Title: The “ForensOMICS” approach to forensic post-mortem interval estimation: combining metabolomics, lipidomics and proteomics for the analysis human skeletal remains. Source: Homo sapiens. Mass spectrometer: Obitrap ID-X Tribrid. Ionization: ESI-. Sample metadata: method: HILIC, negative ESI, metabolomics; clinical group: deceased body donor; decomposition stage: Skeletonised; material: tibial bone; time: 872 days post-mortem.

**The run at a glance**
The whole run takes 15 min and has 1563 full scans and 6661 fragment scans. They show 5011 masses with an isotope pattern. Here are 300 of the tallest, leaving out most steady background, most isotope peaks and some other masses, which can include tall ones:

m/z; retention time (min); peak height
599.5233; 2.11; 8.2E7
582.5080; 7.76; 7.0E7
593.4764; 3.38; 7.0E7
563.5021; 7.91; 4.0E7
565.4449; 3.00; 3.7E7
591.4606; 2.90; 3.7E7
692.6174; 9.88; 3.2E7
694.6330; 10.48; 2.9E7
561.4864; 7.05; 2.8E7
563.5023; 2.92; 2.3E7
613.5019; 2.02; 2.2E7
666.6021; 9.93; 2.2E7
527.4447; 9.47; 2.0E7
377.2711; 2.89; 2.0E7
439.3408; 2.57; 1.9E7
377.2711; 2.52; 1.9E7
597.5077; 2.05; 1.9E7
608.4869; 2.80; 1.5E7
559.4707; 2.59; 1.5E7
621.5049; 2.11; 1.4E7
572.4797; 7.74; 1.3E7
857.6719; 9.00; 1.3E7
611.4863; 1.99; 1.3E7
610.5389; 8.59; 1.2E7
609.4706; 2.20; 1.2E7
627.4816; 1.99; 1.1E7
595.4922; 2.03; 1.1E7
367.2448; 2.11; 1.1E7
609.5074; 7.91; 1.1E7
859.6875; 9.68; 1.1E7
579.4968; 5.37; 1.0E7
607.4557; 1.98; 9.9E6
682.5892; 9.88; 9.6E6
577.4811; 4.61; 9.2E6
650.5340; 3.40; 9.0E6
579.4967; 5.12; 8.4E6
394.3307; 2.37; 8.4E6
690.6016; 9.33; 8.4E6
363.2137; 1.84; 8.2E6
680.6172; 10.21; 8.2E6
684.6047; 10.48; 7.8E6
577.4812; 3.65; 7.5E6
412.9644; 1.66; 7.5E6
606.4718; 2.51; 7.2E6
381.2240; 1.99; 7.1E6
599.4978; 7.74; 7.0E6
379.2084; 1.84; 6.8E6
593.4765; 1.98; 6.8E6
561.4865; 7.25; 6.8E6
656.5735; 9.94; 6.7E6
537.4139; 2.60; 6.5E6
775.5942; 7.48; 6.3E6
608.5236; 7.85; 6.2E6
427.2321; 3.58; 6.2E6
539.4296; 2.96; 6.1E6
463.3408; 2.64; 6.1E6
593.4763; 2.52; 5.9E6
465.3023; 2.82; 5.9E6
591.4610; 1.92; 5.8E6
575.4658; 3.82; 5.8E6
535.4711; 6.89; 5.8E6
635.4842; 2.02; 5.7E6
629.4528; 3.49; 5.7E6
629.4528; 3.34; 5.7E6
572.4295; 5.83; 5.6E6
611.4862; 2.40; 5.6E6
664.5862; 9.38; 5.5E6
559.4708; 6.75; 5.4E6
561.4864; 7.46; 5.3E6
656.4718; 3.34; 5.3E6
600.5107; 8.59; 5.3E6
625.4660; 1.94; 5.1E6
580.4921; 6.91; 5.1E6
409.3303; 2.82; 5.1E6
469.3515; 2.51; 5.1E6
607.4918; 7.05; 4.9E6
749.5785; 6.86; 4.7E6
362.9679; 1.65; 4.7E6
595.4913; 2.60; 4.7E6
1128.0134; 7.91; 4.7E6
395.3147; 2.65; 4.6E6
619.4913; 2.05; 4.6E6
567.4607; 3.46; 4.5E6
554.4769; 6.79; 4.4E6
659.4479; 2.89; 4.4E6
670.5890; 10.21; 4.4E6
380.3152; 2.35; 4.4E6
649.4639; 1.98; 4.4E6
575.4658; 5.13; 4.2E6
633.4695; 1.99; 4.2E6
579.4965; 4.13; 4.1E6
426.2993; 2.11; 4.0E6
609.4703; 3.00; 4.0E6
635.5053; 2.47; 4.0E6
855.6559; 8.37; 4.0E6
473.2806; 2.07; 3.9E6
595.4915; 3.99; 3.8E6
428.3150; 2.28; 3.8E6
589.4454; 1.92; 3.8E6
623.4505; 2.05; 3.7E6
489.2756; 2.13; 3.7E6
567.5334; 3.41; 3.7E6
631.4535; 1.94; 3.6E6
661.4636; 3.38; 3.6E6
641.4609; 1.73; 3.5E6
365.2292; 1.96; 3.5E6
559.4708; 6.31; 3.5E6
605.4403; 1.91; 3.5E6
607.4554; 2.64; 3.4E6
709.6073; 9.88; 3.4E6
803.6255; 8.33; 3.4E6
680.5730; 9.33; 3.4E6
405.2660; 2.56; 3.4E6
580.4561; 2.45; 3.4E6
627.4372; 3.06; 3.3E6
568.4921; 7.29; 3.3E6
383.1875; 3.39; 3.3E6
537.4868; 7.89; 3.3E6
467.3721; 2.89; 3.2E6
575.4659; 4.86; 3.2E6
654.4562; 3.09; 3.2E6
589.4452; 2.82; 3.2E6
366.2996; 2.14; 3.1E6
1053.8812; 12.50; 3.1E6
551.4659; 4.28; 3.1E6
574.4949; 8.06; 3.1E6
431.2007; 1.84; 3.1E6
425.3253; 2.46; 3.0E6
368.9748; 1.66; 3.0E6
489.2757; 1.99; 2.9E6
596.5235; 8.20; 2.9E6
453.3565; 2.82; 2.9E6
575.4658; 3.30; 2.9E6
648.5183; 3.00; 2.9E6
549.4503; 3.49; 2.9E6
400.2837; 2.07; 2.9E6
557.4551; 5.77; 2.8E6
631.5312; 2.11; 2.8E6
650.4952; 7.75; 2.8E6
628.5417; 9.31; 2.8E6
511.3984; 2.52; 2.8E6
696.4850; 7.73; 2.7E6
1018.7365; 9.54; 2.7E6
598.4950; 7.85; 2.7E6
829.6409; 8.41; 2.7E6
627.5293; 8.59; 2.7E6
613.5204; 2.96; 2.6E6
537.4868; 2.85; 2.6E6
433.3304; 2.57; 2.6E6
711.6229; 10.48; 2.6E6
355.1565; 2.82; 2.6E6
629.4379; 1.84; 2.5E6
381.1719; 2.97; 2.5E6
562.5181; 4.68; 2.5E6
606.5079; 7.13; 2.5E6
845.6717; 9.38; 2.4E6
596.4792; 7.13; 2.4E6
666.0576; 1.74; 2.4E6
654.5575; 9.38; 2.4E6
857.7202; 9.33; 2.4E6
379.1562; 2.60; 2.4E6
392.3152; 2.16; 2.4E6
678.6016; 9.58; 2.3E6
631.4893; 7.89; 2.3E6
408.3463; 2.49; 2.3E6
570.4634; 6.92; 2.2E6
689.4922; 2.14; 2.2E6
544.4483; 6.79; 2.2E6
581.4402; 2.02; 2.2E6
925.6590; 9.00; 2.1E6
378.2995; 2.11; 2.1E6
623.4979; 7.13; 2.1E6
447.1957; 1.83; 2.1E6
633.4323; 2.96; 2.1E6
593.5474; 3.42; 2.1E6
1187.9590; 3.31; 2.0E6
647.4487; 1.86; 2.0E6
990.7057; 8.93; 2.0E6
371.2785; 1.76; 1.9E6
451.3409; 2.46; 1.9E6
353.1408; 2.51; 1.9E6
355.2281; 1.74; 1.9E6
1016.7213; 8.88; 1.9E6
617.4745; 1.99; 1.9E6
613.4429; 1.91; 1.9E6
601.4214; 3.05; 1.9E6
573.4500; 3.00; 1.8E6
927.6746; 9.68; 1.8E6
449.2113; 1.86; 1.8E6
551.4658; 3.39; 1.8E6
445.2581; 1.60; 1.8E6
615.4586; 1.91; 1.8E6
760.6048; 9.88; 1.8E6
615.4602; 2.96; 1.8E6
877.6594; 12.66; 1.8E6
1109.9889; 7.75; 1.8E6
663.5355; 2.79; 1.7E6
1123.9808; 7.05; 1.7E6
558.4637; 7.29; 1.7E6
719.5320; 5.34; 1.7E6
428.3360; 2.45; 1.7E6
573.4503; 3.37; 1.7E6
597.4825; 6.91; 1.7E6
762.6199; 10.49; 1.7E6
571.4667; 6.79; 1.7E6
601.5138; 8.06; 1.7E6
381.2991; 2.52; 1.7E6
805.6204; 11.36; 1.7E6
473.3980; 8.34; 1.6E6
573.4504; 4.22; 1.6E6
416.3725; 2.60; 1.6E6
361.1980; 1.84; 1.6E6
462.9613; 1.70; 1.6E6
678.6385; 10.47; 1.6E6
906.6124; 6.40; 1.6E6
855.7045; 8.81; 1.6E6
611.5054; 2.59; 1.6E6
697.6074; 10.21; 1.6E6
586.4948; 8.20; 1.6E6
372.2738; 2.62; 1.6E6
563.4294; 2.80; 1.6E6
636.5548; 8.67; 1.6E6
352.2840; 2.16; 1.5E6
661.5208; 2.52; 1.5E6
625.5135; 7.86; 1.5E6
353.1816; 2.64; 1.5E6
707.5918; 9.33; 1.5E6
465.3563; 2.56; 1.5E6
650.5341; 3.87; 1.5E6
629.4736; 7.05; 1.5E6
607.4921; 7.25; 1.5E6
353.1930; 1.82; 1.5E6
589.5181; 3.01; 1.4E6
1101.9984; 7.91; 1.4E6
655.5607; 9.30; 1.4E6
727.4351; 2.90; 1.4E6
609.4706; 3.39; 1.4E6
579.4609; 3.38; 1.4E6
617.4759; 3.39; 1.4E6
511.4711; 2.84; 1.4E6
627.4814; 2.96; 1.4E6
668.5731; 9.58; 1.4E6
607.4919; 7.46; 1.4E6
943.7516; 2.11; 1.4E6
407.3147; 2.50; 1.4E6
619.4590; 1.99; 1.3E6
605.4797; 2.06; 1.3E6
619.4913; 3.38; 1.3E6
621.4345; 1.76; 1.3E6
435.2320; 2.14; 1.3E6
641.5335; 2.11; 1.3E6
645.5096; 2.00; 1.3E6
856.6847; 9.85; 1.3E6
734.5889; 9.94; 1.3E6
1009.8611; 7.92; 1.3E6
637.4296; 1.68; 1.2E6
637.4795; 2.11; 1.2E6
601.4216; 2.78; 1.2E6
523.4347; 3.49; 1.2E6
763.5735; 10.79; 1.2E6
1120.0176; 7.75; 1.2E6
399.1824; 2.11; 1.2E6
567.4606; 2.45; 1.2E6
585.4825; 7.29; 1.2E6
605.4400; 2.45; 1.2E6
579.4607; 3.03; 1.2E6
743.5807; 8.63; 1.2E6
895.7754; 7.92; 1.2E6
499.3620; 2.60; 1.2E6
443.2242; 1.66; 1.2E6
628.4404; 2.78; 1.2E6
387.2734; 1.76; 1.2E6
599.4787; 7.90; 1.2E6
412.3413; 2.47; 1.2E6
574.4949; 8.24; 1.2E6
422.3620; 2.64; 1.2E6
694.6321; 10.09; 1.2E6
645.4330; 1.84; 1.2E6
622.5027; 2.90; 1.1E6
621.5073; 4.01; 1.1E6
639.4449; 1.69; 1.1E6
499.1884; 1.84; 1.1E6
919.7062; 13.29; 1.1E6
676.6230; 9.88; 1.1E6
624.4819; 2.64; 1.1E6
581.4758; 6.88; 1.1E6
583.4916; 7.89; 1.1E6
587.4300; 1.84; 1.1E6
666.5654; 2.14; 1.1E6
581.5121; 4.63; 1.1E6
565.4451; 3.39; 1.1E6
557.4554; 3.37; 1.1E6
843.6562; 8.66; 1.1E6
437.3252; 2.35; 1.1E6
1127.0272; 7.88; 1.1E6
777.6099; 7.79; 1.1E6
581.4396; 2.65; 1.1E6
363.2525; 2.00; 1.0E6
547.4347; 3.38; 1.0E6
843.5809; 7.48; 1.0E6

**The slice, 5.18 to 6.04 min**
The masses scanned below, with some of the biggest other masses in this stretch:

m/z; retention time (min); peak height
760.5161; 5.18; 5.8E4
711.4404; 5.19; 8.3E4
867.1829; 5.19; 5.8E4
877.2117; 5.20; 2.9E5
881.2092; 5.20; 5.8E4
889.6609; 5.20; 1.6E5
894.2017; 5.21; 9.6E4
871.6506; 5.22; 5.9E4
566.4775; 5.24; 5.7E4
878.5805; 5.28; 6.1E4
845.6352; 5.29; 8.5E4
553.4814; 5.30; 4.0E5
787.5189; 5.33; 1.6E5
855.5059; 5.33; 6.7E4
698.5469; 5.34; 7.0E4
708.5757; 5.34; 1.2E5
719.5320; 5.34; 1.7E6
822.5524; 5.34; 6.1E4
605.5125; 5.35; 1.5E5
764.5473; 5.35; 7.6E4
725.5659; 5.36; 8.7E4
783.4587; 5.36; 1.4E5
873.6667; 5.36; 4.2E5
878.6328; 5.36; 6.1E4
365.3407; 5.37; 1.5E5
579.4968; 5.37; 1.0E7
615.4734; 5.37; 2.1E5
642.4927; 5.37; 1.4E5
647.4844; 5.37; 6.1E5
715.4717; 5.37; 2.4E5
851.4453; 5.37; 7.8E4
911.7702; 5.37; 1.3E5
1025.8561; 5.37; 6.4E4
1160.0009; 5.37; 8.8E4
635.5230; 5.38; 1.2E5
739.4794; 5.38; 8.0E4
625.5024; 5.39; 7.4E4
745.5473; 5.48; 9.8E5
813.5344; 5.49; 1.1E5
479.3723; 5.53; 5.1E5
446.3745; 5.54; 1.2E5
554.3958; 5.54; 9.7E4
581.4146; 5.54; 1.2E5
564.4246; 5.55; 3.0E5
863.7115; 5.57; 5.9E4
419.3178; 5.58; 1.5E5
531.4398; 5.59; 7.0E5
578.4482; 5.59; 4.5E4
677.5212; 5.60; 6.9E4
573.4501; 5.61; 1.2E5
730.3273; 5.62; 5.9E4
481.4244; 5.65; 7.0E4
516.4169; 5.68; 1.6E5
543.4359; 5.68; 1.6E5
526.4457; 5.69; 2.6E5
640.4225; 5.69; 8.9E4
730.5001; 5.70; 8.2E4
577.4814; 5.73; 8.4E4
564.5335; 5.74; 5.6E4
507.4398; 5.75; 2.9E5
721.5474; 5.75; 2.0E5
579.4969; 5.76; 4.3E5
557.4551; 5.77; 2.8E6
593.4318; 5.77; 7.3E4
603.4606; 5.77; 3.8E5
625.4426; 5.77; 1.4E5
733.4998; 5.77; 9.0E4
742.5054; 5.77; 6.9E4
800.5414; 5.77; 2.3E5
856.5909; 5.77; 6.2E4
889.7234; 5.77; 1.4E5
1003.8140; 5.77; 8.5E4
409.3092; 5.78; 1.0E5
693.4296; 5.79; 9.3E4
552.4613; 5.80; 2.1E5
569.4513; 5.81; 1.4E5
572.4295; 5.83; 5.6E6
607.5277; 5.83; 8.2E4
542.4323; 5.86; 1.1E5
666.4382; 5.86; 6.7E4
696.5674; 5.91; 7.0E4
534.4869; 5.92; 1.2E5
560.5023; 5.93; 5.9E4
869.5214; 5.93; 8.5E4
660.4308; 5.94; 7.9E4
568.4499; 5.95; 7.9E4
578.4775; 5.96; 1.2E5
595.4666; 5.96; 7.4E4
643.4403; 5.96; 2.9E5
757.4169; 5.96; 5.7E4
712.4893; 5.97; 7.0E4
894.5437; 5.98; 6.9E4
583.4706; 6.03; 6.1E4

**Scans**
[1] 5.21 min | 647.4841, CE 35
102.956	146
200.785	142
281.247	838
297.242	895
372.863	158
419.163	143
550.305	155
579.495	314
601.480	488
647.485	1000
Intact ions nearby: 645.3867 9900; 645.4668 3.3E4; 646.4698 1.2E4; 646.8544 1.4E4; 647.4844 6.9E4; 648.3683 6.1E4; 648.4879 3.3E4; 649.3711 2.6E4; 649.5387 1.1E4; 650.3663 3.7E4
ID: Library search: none. Tentative formulas, best first: C34H67N2O9- 0.45; C39H67O7- 0.17. Precursor loses CH2O2 to 601.480.

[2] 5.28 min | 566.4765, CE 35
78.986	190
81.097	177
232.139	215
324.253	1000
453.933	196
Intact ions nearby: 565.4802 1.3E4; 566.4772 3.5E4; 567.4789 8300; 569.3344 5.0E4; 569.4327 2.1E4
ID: Tentative composition C34H64NO5-. This scan alone may not settle the call. Confidence 0.89.
Fragment ions:
- m/z 324.253 C19H34NO3-

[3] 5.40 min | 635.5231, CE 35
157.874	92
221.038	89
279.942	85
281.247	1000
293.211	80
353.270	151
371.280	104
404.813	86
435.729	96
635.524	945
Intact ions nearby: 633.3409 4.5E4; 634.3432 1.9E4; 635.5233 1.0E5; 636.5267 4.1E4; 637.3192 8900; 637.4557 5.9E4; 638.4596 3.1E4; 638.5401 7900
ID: Tentative composition C39H71O6-. Confidence 0.77.
Fragment ions:
- m/z 281.247 C18H33O2-
- m/z 293.211 C18H29O3-
- m/z 353.270 C21H37O4-
- m/z 371.280 C21H39O5-
- m/z 635.524 C39H71O6- (precursor)

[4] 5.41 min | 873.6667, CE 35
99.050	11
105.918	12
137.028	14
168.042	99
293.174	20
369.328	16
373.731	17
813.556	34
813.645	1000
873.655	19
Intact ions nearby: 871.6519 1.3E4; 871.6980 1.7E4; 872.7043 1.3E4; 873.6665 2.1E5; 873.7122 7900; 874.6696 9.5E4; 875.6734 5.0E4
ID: Probably SM 42:2;O3, C47H93N2O7P, as [M+HCOO]-. This scan alone may not settle the call. Confidence 0.77.
Fragment ions:
- m/z 168.042 C4H11NO4P-
- m/z 813.645 C46H90N2O7P- loss of C2H4O2

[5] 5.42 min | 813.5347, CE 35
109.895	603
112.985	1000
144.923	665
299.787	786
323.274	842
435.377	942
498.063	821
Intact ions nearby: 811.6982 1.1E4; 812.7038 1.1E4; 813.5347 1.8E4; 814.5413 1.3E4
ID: Tentative composition C41H79N2NaO10P-. This ion alone may not settle the call. Much of the strong signal is not assigned to this ion.

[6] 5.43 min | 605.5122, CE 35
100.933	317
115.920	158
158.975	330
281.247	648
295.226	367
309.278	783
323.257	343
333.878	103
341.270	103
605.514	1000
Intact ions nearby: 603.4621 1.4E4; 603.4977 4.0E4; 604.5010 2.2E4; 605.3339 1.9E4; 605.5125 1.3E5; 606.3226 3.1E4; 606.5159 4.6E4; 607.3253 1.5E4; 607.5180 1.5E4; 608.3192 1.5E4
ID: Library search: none. Tentative formulas, best first: C38H69O5- 0.66; C33H69N2O7- 0.10. The first would be C38H70O5 as [M-H]-. Under C38H69O5-: fragment formulas: 341.270 C20H37O4-, 323.257 C20H35O3-, 309.278 C20H37O2-, 295.226 C18H31O3-, 281.247 C18H33O2-.

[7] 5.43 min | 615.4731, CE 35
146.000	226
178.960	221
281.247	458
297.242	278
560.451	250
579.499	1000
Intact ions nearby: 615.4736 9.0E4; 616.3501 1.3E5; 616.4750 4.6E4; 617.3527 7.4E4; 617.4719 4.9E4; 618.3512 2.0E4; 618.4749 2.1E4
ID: Tentative composition C36H68ClO5-. This ion alone may not settle the call. Confidence 0.67.
Fragment ions:
- m/z 281.247 C18H33O2-
- m/z 297.242 C18H33O3-
- m/z 579.499 C36H67O5- loss of HCl

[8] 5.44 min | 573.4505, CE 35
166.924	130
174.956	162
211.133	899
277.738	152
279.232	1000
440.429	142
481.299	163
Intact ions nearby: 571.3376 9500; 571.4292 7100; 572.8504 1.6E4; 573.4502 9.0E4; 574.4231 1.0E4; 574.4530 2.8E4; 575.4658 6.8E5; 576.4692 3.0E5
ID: Tentative composition C34H62NaO5-. This ion alone may not settle the call. Confidence 0.83.
Fragment ions:
- m/z 211.133 C12H19O3-

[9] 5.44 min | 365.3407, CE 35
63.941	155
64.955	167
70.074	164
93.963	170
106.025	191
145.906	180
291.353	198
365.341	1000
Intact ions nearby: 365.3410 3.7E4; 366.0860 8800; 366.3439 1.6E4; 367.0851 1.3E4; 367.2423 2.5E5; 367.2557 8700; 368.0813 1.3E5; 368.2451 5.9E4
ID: Tentative composition C24H45O2-. This ion alone may not settle the call. Much of the strong signal is not assigned to this ion.

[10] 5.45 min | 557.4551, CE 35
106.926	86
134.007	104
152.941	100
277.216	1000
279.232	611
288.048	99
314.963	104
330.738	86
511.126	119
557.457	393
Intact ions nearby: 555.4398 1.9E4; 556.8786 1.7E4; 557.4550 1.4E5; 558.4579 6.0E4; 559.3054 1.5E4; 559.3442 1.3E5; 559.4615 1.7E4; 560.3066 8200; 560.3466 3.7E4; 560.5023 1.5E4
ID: Tentative composition C36H61O4-. Confidence 0.69.
Fragment ions:
- m/z 277.216 C18H29O2-
- m/z 279.232 C18H31O2-
- m/z 557.457 C36H61O4- (precursor)

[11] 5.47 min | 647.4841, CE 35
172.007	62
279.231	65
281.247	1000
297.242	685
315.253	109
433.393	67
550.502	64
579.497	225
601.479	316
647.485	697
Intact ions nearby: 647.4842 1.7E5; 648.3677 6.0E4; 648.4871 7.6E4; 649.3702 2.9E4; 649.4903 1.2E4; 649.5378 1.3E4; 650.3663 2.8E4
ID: Elutes with scan 7, and the two masses fit one molecule, C36H68O5, as [M+Cl]- there and [M-H+HCOONa]- here. That would make the ion C37H68NaO7-.
Fragment ions:
- m/z 315.253 C18H35O4-
- m/z 601.479 C36H66NaO5- loss of CH2O2
- m/z 647.485 C37H68NaO7- (precursor)

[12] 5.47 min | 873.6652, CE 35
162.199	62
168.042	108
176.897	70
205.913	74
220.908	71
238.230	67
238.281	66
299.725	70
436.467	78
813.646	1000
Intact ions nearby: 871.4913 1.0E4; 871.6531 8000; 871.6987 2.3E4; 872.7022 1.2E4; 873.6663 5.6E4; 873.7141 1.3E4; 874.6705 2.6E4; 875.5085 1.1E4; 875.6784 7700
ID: Probably SM 42:2;O3, C47H93N2O7P, as [M+HCOO]-. This scan alone may not settle the call. Confidence 0.77.
Fragment ions:
- m/z 168.042 C4H11NO4P-
- m/z 813.646 C46H90N2O7P- loss of C2H4O2

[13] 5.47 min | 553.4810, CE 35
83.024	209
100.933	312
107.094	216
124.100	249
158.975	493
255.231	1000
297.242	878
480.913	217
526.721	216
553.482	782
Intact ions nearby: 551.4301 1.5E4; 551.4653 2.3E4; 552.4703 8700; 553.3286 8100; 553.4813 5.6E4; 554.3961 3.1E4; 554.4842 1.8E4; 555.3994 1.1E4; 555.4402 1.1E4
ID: Composition C34H65O5-; not identified further. This scan alone may not settle the call.

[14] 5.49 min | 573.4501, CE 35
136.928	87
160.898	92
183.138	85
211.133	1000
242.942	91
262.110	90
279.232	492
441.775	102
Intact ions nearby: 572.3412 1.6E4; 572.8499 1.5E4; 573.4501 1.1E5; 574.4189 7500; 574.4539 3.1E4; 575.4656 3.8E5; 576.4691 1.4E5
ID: Tentative composition C34H62NaO5-. This ion alone may not settle the call. Confidence 0.85.

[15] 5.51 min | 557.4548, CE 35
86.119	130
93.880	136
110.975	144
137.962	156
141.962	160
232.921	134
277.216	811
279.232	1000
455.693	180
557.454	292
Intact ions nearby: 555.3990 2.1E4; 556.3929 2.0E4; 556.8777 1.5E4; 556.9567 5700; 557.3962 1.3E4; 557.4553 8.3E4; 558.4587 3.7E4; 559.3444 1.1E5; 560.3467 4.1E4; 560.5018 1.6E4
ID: Tentative composition C36H61O4-. This scan alone may not settle the call. Confidence 0.88.
Fragment ions:
- m/z 277.216 C18H29O2-
- m/z 279.232 C18H31O2-
- m/z 557.454 C36H61O4- (precursor)

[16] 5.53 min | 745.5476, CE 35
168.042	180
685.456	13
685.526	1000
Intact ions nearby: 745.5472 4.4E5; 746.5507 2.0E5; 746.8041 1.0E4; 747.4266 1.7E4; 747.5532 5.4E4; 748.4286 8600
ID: [M+HCOO]- of SM 34:2;O2, C39H77N2O6P. Confidence 0.98.
Fragment ions:
- m/z 168.042 C4H11NO4P-
- m/z 685.526 C38H74N2O6P- loss of C2H4O2

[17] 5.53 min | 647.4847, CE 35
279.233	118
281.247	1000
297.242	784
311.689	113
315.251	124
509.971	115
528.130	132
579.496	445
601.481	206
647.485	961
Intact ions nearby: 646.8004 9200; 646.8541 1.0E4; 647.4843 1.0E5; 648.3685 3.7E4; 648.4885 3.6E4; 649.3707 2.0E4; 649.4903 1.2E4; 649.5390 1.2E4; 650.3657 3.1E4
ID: Elutes with scan 7, and the two masses fit one molecule, C36H68O5, as [M+Cl]- there and [M-H+HCOONa]- here. Going by this scan only: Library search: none. Tentative formulas, best first: C39H67O7- 0.40; C34H67N2O9- 0.30. Precursor loses CH2O2 to 601.481.

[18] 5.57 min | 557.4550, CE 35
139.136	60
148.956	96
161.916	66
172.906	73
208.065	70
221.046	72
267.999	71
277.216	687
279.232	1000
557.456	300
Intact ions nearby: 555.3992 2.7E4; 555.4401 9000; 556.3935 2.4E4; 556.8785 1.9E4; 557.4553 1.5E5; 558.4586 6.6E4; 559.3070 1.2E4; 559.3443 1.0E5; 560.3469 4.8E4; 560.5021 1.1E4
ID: Tentative composition C36H61O4-. This scan alone may not settle the call. Confidence 0.86.
Fragment ions:
- m/z 277.216 C18H29O2-
- m/z 279.232 C18H31O2-
- m/z 557.456 C36H61O4- (precursor)

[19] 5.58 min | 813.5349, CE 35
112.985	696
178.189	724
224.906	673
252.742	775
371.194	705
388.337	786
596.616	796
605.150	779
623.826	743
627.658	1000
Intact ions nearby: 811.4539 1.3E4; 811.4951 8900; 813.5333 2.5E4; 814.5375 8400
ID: Comes out with scan 16, and the two masses fit one molecule, C39H77N2O6P, as [M+HCOO]- there and [M+HCOO+HCOONa]- here. So this ion is probably C41H79N2NaO10P-.

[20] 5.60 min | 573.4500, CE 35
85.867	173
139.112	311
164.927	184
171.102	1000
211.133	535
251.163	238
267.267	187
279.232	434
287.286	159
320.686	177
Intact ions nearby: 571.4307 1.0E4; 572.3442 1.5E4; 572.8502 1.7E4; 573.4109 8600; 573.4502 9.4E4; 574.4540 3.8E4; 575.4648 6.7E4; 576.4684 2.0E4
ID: Tentative composition C34H62NaO5-. This ion alone may not settle the call. Confidence 0.86.
Fragment ions:
- m/z 139.112 C9H15O-
- m/z 171.102 C9H15O3-
- m/z 267.267 C18H35O-

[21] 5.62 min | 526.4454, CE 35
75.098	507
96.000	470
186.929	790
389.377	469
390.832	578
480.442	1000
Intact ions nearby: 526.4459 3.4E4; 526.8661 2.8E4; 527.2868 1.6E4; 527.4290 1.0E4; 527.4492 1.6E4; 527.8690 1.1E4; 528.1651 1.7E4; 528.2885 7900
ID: Tentative composition C31H60NO5-. Much of the strong signal is not assigned to this ion.

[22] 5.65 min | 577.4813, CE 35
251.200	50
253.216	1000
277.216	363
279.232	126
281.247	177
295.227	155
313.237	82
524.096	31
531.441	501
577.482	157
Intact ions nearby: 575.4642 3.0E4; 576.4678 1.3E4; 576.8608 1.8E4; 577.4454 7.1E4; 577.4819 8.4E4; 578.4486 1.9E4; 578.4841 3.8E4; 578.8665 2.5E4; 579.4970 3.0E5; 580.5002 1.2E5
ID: Likely formula C36H66O5 ([M-H]-, ion C36H65O5-). Confidence 0.74. The spectrum may be mixed.
Fragment ions:
- m/z 251.200 C16H27O2-
- m/z 253.216 C16H29O2-
- m/z 277.216 C18H29O2-
- m/z 279.232 C18H31O2-
- m/z 281.247 C18H33O2-
- m/z 295.227 C18H31O3-
- m/z 313.237 C18H33O4-
- m/z 531.441 C34H59O4- loss of C2H6O
- m/z 577.482 C36H65O5- (precursor)

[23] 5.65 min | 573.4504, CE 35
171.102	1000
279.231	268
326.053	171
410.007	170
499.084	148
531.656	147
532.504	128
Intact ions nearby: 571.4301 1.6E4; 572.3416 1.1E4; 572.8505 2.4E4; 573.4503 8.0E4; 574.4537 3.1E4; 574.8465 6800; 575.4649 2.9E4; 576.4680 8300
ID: Tentative composition C34H62NaO5-. This ion alone may not settle the call. Confidence 0.86.
Fragment ions:
- m/z 171.102 C9H15O3-

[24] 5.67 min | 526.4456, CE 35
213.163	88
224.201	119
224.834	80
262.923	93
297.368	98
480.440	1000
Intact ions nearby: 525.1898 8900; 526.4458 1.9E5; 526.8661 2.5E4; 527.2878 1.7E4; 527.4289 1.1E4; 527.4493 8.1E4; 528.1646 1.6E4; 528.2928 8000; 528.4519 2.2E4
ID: Tentative composition C31H60NO5-. Confidence 0.83.
Fragment ions:
- m/z 213.163 C16H21-
- m/z 224.201 C14H26NO-
- m/z 480.440 C30H58NO3- loss of CH2O2

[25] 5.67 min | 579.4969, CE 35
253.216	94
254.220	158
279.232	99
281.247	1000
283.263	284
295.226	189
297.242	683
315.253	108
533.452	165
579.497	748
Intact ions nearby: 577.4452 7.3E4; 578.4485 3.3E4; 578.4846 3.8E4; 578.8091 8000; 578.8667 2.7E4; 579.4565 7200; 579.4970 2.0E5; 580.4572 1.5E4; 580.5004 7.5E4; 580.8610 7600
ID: Tentative composition C36H67O5-. Confidence 0.76.
Fragment ions:
- m/z 253.216 C16H29O2-
- m/z 279.232 C18H31O2-
- m/z 281.247 C18H33O2-
- m/z 283.263 C18H35O2-
- m/z 295.226 C18H31O3-
- m/z 297.242 C18H33O3-
- m/z 315.253 C18H35O4-
- m/z 533.452 C34H61O4- loss of C2H6O
- m/z 579.497 C36H67O5- (precursor)

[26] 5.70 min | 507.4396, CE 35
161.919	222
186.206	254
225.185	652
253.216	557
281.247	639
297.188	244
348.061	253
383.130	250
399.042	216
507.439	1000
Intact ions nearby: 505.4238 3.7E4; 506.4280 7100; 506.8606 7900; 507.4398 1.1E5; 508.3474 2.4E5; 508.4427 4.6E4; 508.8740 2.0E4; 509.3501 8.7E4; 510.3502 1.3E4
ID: Tentative composition C32H59O4-.

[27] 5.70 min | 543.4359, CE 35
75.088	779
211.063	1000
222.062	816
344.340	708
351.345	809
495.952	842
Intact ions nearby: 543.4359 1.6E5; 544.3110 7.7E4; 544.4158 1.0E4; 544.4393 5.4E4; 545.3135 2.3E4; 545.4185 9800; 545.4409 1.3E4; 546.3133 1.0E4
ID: Comes out with scan 21, and together they fit one molecule, C30H59NO3, as [M+HCOO]- there and [M+NO3]- here. Without that clue: Tentative composition C35H59O4-. This ion alone may not settle the call. Much of the strong signal is not assigned to this ion.

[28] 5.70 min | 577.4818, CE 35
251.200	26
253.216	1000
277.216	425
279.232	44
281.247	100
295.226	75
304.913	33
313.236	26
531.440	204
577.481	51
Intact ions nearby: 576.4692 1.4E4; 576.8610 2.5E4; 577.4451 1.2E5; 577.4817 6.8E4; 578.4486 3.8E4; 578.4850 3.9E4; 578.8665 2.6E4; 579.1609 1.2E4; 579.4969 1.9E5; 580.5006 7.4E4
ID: Likely formula C36H66O5 ([M-H]-, ion C36H65O5-). Confidence 0.74. The spectrum may be mixed.
Fragment ions:
- m/z 253.216 C16H29O2-
- m/z 277.216 C18H29O2-
- m/z 279.232 C18H31O2-
- m/z 281.247 C18H33O2-
- m/z 295.226 C18H31O3-
- m/z 531.440 C34H59O4- loss of C2H6O
- m/z 577.481 C36H65O5- (precursor)

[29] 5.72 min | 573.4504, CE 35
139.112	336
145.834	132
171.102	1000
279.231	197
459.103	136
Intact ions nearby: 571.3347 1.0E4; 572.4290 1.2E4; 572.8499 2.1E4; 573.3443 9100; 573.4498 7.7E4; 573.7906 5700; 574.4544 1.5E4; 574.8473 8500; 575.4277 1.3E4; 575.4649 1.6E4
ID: Tentative composition C34H62NaO5-. This ion alone may not settle the call. Confidence 0.72.
Fragment ions:
- m/z 139.112 C9H15O-
- m/z 171.102 C9H15O3-

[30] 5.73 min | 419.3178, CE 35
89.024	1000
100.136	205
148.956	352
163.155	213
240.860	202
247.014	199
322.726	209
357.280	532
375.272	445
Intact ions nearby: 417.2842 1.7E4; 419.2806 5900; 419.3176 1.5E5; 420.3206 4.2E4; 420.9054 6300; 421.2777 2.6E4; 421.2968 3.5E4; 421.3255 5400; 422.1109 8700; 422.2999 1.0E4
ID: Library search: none. No confident formula.

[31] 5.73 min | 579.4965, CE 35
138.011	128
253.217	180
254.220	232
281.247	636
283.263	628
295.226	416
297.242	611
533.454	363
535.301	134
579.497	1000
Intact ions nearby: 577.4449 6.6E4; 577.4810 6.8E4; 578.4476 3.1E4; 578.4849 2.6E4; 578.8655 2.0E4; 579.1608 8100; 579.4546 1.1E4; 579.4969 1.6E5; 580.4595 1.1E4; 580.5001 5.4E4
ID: Likely formula C36H68O5 ([M-H]-, ion C36H67O5-). Confidence 0.75.
Fragment ions:
- m/z 253.217 C16H29O2-
- m/z 281.247 C18H33O2-
- m/z 283.263 C18H35O2-
- m/z 295.226 C18H31O3-
- m/z 297.242 C18H33O3-
- m/z 533.454 C34H61O4- loss of C2H6O
- m/z 579.497 C36H67O5- (precursor)
Chance of each structure for C36H68O5 [M-H]-:
- 12-[(Z,12R)-12-hydroxyoctadec-9-enoyl]oxyoctadecanoic acid, CCCCCCC(O)CC=CCCCCCCCC(=O)OC(CCCCCC)CCCCCCCCCCC(=O)O (0.24)
- [(Z,12R)-12-hydroxyoctadec-9-enoyl] 12-hydroxyoctadecanoate, CCCCCCC(O)CC=CCCCCCCCC(=O)OC(=O)CCCCCCCCCCC(O)CCCCCC (0.04)
- something else (0.72)

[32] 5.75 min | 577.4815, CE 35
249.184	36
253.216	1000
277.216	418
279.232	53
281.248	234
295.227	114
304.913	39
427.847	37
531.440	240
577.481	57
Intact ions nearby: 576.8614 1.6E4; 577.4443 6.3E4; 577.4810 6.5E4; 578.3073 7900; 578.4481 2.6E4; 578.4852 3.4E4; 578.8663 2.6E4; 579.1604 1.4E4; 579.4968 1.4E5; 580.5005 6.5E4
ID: Likely formula C36H66O5 ([M-H]-, ion C36H65O5-). Confidence 0.74. The spectrum may be mixed.
Fragment ions:
- m/z 253.216 C16H29O2-
- m/z 277.216 C18H29O2-
- m/z 279.232 C18H31O2-
- m/z 281.248 C18H33O2-
- m/z 295.227 C18H31O3-
- m/z 531.440 C34H59O4- loss of C2H6O
- m/z 577.481 C36H65O5- (precursor)

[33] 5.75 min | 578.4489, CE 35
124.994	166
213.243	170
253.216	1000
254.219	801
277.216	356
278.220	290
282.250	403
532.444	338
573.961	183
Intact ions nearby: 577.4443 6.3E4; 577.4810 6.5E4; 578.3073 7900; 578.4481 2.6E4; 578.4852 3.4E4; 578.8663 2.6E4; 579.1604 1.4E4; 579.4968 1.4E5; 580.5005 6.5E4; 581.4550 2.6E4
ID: Composition C35H61O6-; not identified further. The selected precursor is its M+1 isotope peak. The spectrum may be mixed.

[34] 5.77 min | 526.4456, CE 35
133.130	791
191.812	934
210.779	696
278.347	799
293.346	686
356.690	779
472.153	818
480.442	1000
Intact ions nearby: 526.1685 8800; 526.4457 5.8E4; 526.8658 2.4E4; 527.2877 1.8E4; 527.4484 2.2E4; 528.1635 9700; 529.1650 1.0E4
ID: Tentative composition C31H60NO5-. This scan alone may not settle the call. Much of the strong signal is not assigned to this ion.

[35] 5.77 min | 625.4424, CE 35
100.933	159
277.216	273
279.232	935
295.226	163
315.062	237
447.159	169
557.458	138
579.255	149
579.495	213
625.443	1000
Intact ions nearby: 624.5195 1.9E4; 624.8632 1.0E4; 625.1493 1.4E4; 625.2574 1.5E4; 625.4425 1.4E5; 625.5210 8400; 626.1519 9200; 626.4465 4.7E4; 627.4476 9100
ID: This mass peaks at the same time as that of scan 10, and together they fit one molecule, C36H62O4, as [M-H]- there and [M-H+HCOONa]- here. That would make the ion C37H62NaO6-.

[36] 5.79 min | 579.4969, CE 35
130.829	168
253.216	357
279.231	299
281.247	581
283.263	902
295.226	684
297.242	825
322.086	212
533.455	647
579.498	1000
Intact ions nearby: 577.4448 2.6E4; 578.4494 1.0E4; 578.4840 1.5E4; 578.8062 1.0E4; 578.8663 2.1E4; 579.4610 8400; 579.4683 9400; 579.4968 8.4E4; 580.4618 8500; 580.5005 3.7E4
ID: Likely formula C36H68O5 ([M-H]-, ion C36H67O5-). Confidence 0.74.
Fragment ions:
- m/z 253.216 C16H29O2-
- m/z 279.231 C18H31O2-
- m/z 281.247 C18H33O2-
- m/z 283.263 C18H35O2-
- m/z 295.226 C18H31O3-
- m/z 297.242 C18H33O3-
- m/z 533.455 C34H61O4- loss of C2H6O
- m/z 579.498 C36H67O5- (precursor)
Chance of each structure for C36H68O5 [M-H]-:
- 12-[(Z,12R)-12-hydroxyoctadec-9-enoyl]oxyoctadecanoic acid, CCCCCCC(O)CC=CCCCCCCCC(=O)OC(CCCCCC)CCCCCCCCCCC(=O)O (0.24)
- [(Z,12R)-12-hydroxyoctadec-9-enoyl] 12-hydroxyoctadecanoate, CCCCCCC(O)CC=CCCCCCCCC(=O)OC(=O)CCCCCCCCCCC(O)CCCCCC (0.04)
- something else (0.72)

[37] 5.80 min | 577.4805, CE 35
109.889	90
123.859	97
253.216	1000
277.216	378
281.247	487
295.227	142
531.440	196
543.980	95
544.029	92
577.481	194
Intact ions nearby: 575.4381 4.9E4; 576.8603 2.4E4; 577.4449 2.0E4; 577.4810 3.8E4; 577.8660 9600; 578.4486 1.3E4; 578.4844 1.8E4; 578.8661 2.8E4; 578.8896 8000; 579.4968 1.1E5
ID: Likely formula C36H66O5 ([M-H]-, ion C36H65O5-). Confidence 0.73. The spectrum may be mixed.
Fragment ions:
- m/z 253.216 C16H29O2-
- m/z 277.216 C18H29O2-
- m/z 281.247 C18H33O2-
- m/z 295.227 C18H31O3-
- m/z 531.440 C34H59O4- loss of C2H6O
- m/z 577.481 C36H65O5- (precursor)

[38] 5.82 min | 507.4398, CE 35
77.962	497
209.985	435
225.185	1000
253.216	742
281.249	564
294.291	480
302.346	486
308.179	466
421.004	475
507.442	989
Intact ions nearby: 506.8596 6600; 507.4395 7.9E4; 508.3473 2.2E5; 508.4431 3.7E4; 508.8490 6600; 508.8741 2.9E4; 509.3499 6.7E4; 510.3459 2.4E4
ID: Tentative composition C32H59O4-. Confidence 0.78.
Fragment ions:
- m/z 225.185 C14H25O2-
- m/z 253.216 C16H29O2-
- m/z 281.249 C18H33O2-
- m/z 507.442 C32H59O4- (precursor)

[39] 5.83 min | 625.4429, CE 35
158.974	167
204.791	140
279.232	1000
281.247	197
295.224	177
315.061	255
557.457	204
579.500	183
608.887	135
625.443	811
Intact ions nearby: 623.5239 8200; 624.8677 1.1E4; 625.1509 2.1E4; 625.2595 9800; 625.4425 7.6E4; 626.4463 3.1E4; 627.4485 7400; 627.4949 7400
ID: This mass peaks at the same time as that of scan 10, and the two masses fit one molecule, C36H62O4, as [M-H]- there and [M-H+HCOONa]- here. So this ion is probably C37H62NaO6-.

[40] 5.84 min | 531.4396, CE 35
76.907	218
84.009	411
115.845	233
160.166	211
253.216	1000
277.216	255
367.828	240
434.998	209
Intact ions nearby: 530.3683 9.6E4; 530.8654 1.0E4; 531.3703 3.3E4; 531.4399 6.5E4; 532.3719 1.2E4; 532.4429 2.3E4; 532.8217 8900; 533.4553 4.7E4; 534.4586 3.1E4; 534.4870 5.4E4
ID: Tentative composition C34H59O4-. Much of the strong signal is not assigned to this ion.

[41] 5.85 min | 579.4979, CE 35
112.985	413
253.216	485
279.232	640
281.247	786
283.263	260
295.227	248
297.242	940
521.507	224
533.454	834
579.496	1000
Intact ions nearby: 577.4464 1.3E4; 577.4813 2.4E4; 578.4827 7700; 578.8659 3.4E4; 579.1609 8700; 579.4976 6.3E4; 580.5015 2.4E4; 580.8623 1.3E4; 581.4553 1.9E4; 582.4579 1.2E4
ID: Likely formula C36H68O5 ([M-H]-, ion C36H67O5-). Confidence 0.72.
Fragment ions:
- m/z 253.216 C16H29O2-
- m/z 279.232 C18H31O2-
- m/z 281.247 C18H33O2-
- m/z 283.263 C18H35O2-
- m/z 295.227 C18H31O3-
- m/z 297.242 C18H33O3-
- m/z 533.454 C34H61O4- loss of C2H6O
- m/z 579.496 C36H67O5- (precursor)
Chance of each structure for C36H68O5 [M-H]-:
- 12-[(Z,12R)-12-hydroxyoctadec-9-enoyl]oxyoctadecanoic acid, CCCCCCC(O)CC=CCCCCCCCC(=O)OC(CCCCCC)CCCCCCCCCCC(=O)O (0.23)
- [(Z,12R)-12-hydroxyoctadec-9-enoyl] 12-hydroxyoctadecanoate, CCCCCCC(O)CC=CCCCCCCCC(=O)OC(=O)CCCCCCCCCCC(O)CCCCCC (0.04)
- something else (0.73)

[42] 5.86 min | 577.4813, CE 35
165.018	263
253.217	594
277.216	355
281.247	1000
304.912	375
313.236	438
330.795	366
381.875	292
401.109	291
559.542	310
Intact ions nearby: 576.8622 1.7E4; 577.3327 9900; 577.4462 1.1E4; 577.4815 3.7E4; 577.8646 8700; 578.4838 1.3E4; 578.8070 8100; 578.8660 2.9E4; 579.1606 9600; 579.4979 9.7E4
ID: Tentative composition C36H65O5-. Confidence 0.55. The spectrum may be mixed.
Fragment ions:
- m/z 165.018 C8H5O4-
- m/z 253.217 C16H29O2-
- m/z 277.216 C18H29O2-
- m/z 281.247 C18H33O2-
- m/z 313.236 C18H33O4-

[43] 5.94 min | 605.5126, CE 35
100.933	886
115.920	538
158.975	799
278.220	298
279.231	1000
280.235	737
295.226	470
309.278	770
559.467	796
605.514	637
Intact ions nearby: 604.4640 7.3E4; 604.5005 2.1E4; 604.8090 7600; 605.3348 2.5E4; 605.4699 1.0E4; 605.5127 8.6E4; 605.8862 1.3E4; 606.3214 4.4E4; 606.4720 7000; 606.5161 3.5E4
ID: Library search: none. No confident formula. Precursor loses C2H6O to 559.467.

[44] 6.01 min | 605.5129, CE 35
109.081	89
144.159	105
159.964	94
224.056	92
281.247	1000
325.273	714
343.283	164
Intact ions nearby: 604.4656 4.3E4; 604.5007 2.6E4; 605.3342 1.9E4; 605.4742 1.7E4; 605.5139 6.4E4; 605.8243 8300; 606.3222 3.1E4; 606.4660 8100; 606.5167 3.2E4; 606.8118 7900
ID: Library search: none. Tentative formulas, best first: C38H69O5- 0.69; C33H69N2O7- 0.12. Under C38H69O5-: peaks explained: 343.283 C20H39O4-, 325.273 C20H37O3-, 281.247 C18H33O2-.

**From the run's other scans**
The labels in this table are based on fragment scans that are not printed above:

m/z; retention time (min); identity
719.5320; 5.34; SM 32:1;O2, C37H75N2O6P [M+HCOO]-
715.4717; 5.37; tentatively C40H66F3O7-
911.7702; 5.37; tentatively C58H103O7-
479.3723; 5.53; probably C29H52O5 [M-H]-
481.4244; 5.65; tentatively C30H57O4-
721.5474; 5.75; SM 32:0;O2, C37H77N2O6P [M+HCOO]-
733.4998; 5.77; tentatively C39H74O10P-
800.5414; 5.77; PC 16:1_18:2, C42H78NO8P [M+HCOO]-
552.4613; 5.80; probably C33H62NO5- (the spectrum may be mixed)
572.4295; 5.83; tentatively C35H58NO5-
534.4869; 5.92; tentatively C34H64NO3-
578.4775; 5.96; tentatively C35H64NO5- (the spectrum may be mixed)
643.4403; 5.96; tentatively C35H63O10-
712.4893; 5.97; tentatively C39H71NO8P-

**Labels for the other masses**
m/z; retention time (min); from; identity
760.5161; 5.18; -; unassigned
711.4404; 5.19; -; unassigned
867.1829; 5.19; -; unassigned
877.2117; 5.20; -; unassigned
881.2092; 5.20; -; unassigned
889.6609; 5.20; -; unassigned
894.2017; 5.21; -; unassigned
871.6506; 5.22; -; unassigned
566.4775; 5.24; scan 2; tentatively C34H64NO5-
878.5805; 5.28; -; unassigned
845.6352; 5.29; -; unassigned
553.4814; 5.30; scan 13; probably C34H65O5-
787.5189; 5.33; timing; probably [M+HCOO+HCOONa]- of the molecule that gives 719.5320 (SM 32:1;O2)
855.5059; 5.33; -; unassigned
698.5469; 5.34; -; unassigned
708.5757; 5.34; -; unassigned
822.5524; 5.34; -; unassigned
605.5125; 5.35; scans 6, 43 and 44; unassigned
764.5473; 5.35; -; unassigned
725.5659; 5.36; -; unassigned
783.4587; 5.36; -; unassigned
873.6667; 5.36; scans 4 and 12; likely SM 42:2;O3, C47H93N2O7P [M+HCOO]-
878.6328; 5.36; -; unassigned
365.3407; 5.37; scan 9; tentatively C24H45O2- (the spectrum may be mixed)
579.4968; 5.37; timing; probably [M-H]- of the molecule that gives 615.4734 (tentatively C36H68O5)
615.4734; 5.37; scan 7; tentatively C36H68ClO5-, which with 579.4968, 625.5024, 642.4927, 647.4844 and 1160.0009 fits [M+Cl]- of C36H68O5
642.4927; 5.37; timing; probably [M+NO3]- of the molecule that gives 615.4734 (tentatively C36H68O5)
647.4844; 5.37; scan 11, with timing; probably [M-H+HCOONa]- of the molecule that gives 615.4734 (tentatively C36H68O5)
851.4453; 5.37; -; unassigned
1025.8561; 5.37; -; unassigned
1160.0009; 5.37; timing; probably [2M-H]- of the molecule that gives 615.4734 (tentatively C36H68O5)
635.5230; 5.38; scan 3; tentatively C39H71O6-
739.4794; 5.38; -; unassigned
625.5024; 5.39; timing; probably [M+HCOO]- of the molecule that gives 615.4734 (tentatively C36H68O5)
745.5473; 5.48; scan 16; SM 34:2;O2, C39H77N2O6P [M+HCOO]-
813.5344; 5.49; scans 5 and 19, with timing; probably [M+HCOO+HCOONa]- of the molecule that gives 745.5473 (SM 34:2;O2)
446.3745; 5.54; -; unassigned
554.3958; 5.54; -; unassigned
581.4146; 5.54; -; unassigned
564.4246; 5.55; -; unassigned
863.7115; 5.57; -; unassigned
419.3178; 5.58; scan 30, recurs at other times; unassigned (perhaps background, or a peak's tail)
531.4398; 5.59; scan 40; tentatively C34H59O4- (the spectrum may be mixed)
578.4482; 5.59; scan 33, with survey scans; probably an isotope peak of 577.4449
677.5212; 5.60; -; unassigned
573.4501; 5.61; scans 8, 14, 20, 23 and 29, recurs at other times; tentatively C34H62NaO5- (perhaps background, or a peak's tail)
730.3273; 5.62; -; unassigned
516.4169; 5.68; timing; probably [M+Cl]- of the molecule that gives 526.4457 (tentatively C30H59NO3)
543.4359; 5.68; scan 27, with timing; tentatively C35H59O4- (the spectrum may be mixed), though it may just be [M+NO3]- of the molecule that gives 526.4457 (tentatively C30H59NO3)
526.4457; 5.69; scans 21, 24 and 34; tentatively C31H60NO5- (the spectrum may be mixed), which with 516.4169 fits [M+HCOO]- of C30H59NO3
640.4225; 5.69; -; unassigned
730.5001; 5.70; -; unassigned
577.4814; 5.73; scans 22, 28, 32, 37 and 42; probably C36H66O5 [M-H]- (the spectrum may be mixed)
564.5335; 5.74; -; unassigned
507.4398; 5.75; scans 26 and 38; tentatively C32H59O4-
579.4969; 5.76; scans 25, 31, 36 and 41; probably C36H68O5 [M-H]-
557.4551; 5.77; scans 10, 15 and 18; tentatively C36H61O4-, which with 603.4606, 593.4318 and 625.4426 fits [M-H]- of C36H62O4
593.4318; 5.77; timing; probably [M+Cl]- of the molecule that gives 557.4551 (tentatively C36H62O4)
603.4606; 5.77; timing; probably [M+HCOO]- of the molecule that gives 557.4551 (tentatively C36H62O4)
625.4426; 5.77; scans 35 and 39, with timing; probably [M-H+HCOONa]- of the molecule that gives 557.4551 (tentatively C36H62O4)
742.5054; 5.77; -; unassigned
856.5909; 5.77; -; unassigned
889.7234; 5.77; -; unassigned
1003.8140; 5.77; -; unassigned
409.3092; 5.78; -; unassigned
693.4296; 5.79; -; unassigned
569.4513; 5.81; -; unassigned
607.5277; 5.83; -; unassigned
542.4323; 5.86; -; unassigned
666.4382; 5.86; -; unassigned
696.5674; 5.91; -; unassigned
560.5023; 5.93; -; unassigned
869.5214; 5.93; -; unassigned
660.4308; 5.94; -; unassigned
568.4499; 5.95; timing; probably [M+Cl]- of the molecule that gives 578.4775 (tentatively C34H63NO3)
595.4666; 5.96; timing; probably [M+NO3]- of the molecule that gives 578.4775 (tentatively C34H63NO3)
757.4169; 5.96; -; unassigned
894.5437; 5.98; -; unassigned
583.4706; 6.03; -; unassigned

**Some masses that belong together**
- At 5.34 min, 2 masses probably come from one molecule, SM 32:1;O2 (C37H75N2O6P): 719.5320 [M+HCOO]- and 787.5189 [M+HCOO+HCOONa]-.
- At 5.37 min, 6 masses probably come from one molecule, C36H68O5: 615.4734 [M+Cl]-, 579.4968 [M-H]-, 625.5024 [M+HCOO]-, 642.4927 [M+NO3]-, 647.4844 [M-H+HCOONa]- and 1160.0009 [2M-H]-.
- At 5.48 min, 2 masses probably come from one molecule, SM 34:2;O2 (C39H77N2O6P): 745.5473 [M+HCOO]- and 813.5344 [M+HCOO+HCOONa]-.
- At 5.69 min, 2 masses probably come from one molecule, C30H59NO3: 526.4457 [M+HCOO]- and 516.4169 [M+Cl]-.
- At 5.77 min, 4 masses probably come from one molecule, C36H62O4: 557.4551 [M-H]-, 603.4606 [M+HCOO]-, 593.4318 [M+Cl]- and 625.4426 [M-H+HCOONa]-.
- At 5.96 min, 3 masses probably come from one molecule, C34H63NO3: 578.4775 [M+HCOO]-, 568.4499 [M+Cl]- and 595.4666 [M+NO3]-.